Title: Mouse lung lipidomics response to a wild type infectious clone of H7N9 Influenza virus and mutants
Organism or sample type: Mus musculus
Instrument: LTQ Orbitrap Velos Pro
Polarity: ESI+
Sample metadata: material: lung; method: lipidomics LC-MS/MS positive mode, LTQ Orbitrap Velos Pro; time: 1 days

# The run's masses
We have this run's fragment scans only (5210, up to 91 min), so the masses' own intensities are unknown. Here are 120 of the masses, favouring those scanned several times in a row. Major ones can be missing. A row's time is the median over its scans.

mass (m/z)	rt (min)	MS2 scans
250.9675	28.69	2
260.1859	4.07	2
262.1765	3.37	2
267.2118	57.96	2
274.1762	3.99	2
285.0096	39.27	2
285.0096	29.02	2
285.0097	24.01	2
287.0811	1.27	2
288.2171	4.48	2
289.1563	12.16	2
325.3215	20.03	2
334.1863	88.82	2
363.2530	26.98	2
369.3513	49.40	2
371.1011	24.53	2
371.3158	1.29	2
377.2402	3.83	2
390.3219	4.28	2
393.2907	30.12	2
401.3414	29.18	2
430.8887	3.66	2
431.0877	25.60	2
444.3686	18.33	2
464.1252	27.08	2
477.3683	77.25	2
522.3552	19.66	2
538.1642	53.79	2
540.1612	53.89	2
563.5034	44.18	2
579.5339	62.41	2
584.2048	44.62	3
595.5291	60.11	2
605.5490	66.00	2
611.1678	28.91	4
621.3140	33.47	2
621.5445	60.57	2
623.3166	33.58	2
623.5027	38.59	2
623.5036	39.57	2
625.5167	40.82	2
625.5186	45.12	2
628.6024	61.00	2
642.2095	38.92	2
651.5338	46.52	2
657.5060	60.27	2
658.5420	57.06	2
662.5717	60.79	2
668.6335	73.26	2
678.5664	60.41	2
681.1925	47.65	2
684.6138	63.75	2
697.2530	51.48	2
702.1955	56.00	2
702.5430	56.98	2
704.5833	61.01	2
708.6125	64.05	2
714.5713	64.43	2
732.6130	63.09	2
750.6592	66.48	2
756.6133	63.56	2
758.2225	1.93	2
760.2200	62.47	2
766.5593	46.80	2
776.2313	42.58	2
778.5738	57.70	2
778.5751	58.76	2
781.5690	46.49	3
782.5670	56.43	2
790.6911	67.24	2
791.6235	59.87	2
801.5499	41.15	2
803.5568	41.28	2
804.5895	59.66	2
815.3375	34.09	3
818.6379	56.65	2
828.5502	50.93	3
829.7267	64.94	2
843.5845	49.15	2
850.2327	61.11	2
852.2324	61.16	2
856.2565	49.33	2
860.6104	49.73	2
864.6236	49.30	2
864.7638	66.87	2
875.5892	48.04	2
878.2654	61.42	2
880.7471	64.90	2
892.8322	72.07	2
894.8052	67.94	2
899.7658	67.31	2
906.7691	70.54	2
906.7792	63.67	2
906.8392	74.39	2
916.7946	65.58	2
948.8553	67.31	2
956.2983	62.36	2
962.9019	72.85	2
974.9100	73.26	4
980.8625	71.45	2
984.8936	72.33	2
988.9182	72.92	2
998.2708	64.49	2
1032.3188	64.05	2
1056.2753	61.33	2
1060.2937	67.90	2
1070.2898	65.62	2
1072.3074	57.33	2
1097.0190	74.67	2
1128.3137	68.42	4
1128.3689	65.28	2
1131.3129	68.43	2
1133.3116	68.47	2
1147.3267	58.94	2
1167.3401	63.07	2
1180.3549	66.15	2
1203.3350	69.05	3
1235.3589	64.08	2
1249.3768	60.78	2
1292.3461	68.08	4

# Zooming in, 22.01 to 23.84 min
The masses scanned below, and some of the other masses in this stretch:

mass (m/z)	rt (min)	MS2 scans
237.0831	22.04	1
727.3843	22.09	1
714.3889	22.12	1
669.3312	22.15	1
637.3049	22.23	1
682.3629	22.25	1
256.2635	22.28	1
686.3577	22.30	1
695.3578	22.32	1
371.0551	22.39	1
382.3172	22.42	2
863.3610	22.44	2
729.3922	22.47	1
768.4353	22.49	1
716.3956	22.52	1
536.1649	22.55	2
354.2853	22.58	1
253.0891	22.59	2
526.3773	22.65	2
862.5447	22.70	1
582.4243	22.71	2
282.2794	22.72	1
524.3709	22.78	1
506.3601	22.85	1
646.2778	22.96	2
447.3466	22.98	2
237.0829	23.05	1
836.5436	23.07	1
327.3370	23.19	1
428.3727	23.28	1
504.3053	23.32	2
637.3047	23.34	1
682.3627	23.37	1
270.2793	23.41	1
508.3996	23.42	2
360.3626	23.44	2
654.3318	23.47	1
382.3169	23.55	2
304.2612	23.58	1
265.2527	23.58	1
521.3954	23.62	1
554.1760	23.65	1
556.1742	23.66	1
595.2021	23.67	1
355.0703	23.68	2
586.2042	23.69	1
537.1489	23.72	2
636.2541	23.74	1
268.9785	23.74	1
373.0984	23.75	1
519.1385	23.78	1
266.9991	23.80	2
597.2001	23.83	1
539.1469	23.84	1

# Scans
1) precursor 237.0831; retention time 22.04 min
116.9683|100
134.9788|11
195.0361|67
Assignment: Reads as inorganic or metal-containing ion. (p = 0.93)

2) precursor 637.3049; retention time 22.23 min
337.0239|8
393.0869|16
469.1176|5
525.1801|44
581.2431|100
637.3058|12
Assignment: Losses from the precursor: C4H8 to 581.2431. Formula candidates: C27H50NaO15+ 0.49. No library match.

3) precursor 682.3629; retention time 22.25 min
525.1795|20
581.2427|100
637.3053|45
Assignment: Losses from the precursor: C2H7N to 637.3053. Formula candidates: C31H56NO15+ 0.77. Assuming C31H56NO15+: peaks explained: 637.3053 C29H49O15+, 581.2427 C25H41O15+, 525.1795 C21H33O15+. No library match.

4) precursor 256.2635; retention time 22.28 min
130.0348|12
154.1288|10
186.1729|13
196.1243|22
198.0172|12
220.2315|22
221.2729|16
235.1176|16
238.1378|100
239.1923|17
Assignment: Best ion formula, uncertain: C16H34NO+. Much of the strong signal is not assigned to this ion.

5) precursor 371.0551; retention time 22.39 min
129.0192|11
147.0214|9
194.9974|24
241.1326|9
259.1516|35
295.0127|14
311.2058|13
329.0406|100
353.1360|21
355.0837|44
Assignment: Reads as metal adduct ion. A better scan would help confirm this. (p = 0.60)

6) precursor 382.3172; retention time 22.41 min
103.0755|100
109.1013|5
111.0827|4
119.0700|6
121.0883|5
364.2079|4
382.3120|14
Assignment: Fragments with one fitting formula: 119.0700 C5H11O3+, 109.1013 C8H13+, 103.0755 C5H11O2+. No confident formula. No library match.

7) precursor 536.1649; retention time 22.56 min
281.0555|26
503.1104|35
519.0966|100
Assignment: Reads as siloxane background ion. A better scan would help confirm this. (p = 0.93)

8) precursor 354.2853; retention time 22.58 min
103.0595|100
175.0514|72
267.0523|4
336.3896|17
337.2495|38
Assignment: Reads as siloxane background ion. A better scan would help confirm this. (p = 0.93)

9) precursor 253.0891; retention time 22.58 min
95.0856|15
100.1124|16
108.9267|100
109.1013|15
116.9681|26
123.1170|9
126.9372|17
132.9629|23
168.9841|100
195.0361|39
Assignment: Fragments with one fitting formula: 123.1170 C9H15+, 109.1013 C8H13+, 95.0856 C7H11+. No confident formula. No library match.

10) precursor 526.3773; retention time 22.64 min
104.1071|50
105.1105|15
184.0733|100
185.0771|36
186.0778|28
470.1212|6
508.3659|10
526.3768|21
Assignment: Composition C26H55NO7P+; not identified further. The selected precursor is its M+2 isotope peak. (p = 0.95)

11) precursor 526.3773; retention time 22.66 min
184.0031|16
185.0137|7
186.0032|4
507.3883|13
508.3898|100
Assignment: Composition C26H55NO7P+; not identified further. The selected precursor is its M+2 isotope peak.

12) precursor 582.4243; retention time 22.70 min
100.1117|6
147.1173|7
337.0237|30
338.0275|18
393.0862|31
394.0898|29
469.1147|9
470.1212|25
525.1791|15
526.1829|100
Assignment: Fragments with one fitting formula: 147.1173 C11H15+, 100.1117 C6H14N+. No confident formula. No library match.

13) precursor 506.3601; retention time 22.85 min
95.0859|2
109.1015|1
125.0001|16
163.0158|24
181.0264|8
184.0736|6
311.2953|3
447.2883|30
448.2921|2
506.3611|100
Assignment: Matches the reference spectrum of LPC O-18:2: C26H52NO6P, ion [M+H]+.
Fragment ions: 506.3611: C26H53NO6P+ (precursor); 447.2883: C23H44O6P+ (loss of C3H9N); 184.0736: C5H15NO4P+; 181.0264: C5H10O5P+; 163.0158: C5H8O4P+; 125.0001: C2H6O4P+

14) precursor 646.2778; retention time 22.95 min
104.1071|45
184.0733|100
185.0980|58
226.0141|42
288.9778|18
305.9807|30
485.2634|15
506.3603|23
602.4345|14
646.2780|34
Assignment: Fragments with one fitting formula: 104.1071 C5H14NO+. Formula candidates: C28H50NNaO10PS+ 0.11. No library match.

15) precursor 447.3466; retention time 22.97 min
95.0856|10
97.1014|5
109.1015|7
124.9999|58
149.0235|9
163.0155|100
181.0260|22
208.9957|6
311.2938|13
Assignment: Best ion formula, uncertain: C28H47O4+. A better scan would help confirm this. Much of the strong signal is not assigned to this ion.

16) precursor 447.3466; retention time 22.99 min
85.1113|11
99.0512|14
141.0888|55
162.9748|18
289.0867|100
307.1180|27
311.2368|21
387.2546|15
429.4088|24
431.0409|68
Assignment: Best ion formula, uncertain: C28H47O4+. A better scan would help confirm this. Much of the strong signal is not assigned to this ion.

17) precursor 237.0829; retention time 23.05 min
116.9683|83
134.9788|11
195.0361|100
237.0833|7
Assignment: Reads as inorganic or metal-containing ion. (p = 0.93)

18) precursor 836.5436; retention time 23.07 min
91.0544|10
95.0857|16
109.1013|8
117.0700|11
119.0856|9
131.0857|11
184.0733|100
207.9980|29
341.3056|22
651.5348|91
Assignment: [M+H]+ of PS 40:6, C46H78NO10P (rule-based lipid annotation). Sum composition; the individual chains are not resolved.
Fragment ions: 341.3056: C21H41O3+; 131.0857: C10H11+; 119.0856: C9H11+; 117.0700: C9H9+; 109.1013: C8H13+; 95.0857: C7H11+; 91.0544: C7H7+

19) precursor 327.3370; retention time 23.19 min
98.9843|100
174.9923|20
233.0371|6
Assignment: Best ion formula, uncertain: C20H43N2O+. The call may need more than this one scan.

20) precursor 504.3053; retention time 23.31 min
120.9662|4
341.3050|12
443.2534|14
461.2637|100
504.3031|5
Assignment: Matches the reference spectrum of LPE 18:0: C23H48NO7P, ion [M+Na]+. The spectrum gives chain length, not branching or attachment site.
Fragment ions: 504.3031: C23H48NNaO7P+ (precursor); 461.2637: C21H43NaO7P+ (loss of C2H5N); 443.2534: C21H41NaO6P+ (loss of C2H7NO); 341.3050: C21H41O3+

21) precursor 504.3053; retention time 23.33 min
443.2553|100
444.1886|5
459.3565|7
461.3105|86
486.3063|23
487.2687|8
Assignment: Composition C23H48NNaO7P+; not identified further. A better scan would help confirm this. Much of the strong signal is not assigned to this ion.

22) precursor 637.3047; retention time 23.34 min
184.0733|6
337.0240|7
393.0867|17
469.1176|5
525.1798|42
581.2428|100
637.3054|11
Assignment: Losses from the precursor: C4H8 to 581.2428. Formula candidates: C27H50NaO15+ 0.56. Top candidate: [M+Na]+ of C27H50O15. Assuming C27H50NaO15+: fragments: 581.2428 C23H42NaO15+, 525.1798 C19H34NaO15+, 469.1176 C15H26NaO15+, 393.0867 C11H21O15+. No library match.

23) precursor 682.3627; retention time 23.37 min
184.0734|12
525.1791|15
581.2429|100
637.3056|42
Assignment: Losses from the precursor: C2H7N to 637.3056. Formula candidates: C35H58NO8P2+ 0.23. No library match.

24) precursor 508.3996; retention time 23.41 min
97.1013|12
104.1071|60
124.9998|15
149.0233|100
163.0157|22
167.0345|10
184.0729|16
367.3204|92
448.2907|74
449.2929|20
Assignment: Fragments with one fitting formula: 104.1071 C5H14NO+, 97.1013 C7H13+. No confident formula. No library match.

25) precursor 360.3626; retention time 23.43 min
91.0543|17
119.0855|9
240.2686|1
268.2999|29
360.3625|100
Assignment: Composition C25H46N+; not identified further. (p = 1.00).
Fragment ions: 360.3625: C25H46N+ (precursor); 268.2999: C18H38N+ (loss of C7H8); 240.2686: C16H34N+; 119.0855: C9H11+; 91.0543: C7H7+

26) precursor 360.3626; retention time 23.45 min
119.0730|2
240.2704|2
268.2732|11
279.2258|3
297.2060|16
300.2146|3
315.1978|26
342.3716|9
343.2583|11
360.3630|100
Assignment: Composition C25H46N+; not identified further. A better scan would help confirm this.

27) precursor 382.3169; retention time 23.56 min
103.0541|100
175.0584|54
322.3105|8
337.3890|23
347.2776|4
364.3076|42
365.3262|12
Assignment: Losses from the precursor: H2O to 364.3076. Fragments with one fitting formula: 103.0541 C8H7+. No confident formula. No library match.

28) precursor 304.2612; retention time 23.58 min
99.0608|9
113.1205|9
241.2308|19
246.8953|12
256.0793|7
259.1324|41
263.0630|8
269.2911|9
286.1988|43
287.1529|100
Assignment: Composition C18H35NNaO+; not identified further. Another ion of the same compound would help confirm this. Much of the strong signal is not assigned to this ion.

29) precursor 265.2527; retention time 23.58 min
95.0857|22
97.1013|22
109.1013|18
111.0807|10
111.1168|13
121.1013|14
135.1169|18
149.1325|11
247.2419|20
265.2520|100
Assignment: Composition C18H33O+; not identified further. (p = 1.00). Likely class: Fatty Acyls.
Fragment ions: 265.2520: C18H33O+ (precursor); 247.2419: C18H31+ (loss of H2O); 149.1325: C11H17+; 135.1169: C10H15+; 121.1013: C9H13+; 111.1168: C8H15+; 111.0807: C7H11O+; 109.1013: C8H13+; 97.1013: C7H13+; 95.0857: C7H11+

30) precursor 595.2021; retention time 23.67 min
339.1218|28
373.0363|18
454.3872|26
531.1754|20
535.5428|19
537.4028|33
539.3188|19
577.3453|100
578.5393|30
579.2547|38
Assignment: Best ion formula, uncertain: C28H35O14+. Much of the strong signal is not assigned to this ion.

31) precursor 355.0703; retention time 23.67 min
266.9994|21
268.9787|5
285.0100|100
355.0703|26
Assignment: Reads as siloxane background ion. (p = 0.95)

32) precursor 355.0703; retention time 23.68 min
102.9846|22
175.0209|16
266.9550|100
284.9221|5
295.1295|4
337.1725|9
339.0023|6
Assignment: Reads as siloxane background ion. A better scan would help confirm this. (p = 0.93)

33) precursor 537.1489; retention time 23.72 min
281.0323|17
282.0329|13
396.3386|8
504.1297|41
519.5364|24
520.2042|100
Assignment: Reads as siloxane background ion. A better scan would help confirm this. (p = 0.93)

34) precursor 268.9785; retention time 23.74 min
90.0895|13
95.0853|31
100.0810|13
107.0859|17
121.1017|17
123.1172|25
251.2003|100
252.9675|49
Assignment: No confident formula. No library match.

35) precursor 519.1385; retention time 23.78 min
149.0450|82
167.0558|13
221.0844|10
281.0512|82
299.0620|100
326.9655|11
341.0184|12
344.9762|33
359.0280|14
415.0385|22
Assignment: No confident formula. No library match.

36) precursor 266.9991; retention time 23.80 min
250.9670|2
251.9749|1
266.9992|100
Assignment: Reads as inorganic or metal-containing ion. A better scan would help confirm this. (p = 0.75)

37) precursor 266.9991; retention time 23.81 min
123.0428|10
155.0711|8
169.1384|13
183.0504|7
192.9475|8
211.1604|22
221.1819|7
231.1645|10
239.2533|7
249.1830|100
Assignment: Reads as inorganic or metal-containing ion. A better scan would help confirm this. (p = 0.73)

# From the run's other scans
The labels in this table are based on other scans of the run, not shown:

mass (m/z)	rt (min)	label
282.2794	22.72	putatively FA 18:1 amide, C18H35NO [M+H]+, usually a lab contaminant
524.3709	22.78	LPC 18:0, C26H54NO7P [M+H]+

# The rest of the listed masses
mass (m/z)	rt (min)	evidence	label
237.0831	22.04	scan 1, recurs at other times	probably an inorganic or metal-containing ion (perhaps background, or a peak's tail)
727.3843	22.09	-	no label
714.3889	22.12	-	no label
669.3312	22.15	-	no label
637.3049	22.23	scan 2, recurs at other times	no label (perhaps background, or a peak's tail)
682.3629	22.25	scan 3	no label
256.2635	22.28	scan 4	tentatively C16H34NO+ (the spectrum may be mixed)
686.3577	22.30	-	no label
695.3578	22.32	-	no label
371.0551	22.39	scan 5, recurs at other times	probably a metal adduct ion (perhaps background, or a peak's tail)
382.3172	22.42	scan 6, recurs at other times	no label (perhaps background, or a peak's tail)
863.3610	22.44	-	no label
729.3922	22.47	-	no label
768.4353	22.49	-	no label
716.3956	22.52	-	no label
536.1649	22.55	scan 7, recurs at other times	probably a siloxane background ion (perhaps background, or a peak's tail)
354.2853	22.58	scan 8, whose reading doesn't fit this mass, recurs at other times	no label (perhaps background, or a peak's tail)
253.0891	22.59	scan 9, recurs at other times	no label (perhaps background, or a peak's tail)
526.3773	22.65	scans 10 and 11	perhaps an isotope peak of C26H55NO7P+
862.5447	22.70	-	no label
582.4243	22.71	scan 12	no label
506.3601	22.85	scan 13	putatively LPC O-18:2, C26H52NO6P [M+H]+
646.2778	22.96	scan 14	no label
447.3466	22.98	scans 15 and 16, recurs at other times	tentatively C28H47O4+ (the spectrum may be mixed) (perhaps background, or a peak's tail)
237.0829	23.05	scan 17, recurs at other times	probably an inorganic or metal-containing ion (perhaps background, or a peak's tail)
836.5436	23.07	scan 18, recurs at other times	PS 40:6, C46H78NO10P [M+H]+ (perhaps background, or a peak's tail)
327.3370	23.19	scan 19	tentatively C20H43N2O+
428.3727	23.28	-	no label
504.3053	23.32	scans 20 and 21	putatively LPE 18:0, C23H48NO7P [M+Na]+
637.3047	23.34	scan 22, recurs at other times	no label (perhaps background, or a peak's tail)
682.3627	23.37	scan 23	no label
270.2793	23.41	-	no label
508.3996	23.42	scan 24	no label
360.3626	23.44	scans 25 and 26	C25H46N+
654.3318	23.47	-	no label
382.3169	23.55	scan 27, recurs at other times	no label (perhaps background, or a peak's tail)
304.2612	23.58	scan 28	probably C18H35NNaO+ (the spectrum may be mixed)
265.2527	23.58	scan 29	C18H33O+
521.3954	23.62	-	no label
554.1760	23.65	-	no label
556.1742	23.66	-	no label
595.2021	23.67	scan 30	tentatively C28H35O14+ (the spectrum may be mixed)
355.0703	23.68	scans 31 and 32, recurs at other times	probably a siloxane background ion (perhaps background, or a peak's tail)
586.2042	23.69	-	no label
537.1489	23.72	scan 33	probably a siloxane background ion
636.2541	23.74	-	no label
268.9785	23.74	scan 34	no label
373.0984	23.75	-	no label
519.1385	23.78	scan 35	no label
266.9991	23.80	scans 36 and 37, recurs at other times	probably an inorganic or metal-containing ion (perhaps background, or a peak's tail)
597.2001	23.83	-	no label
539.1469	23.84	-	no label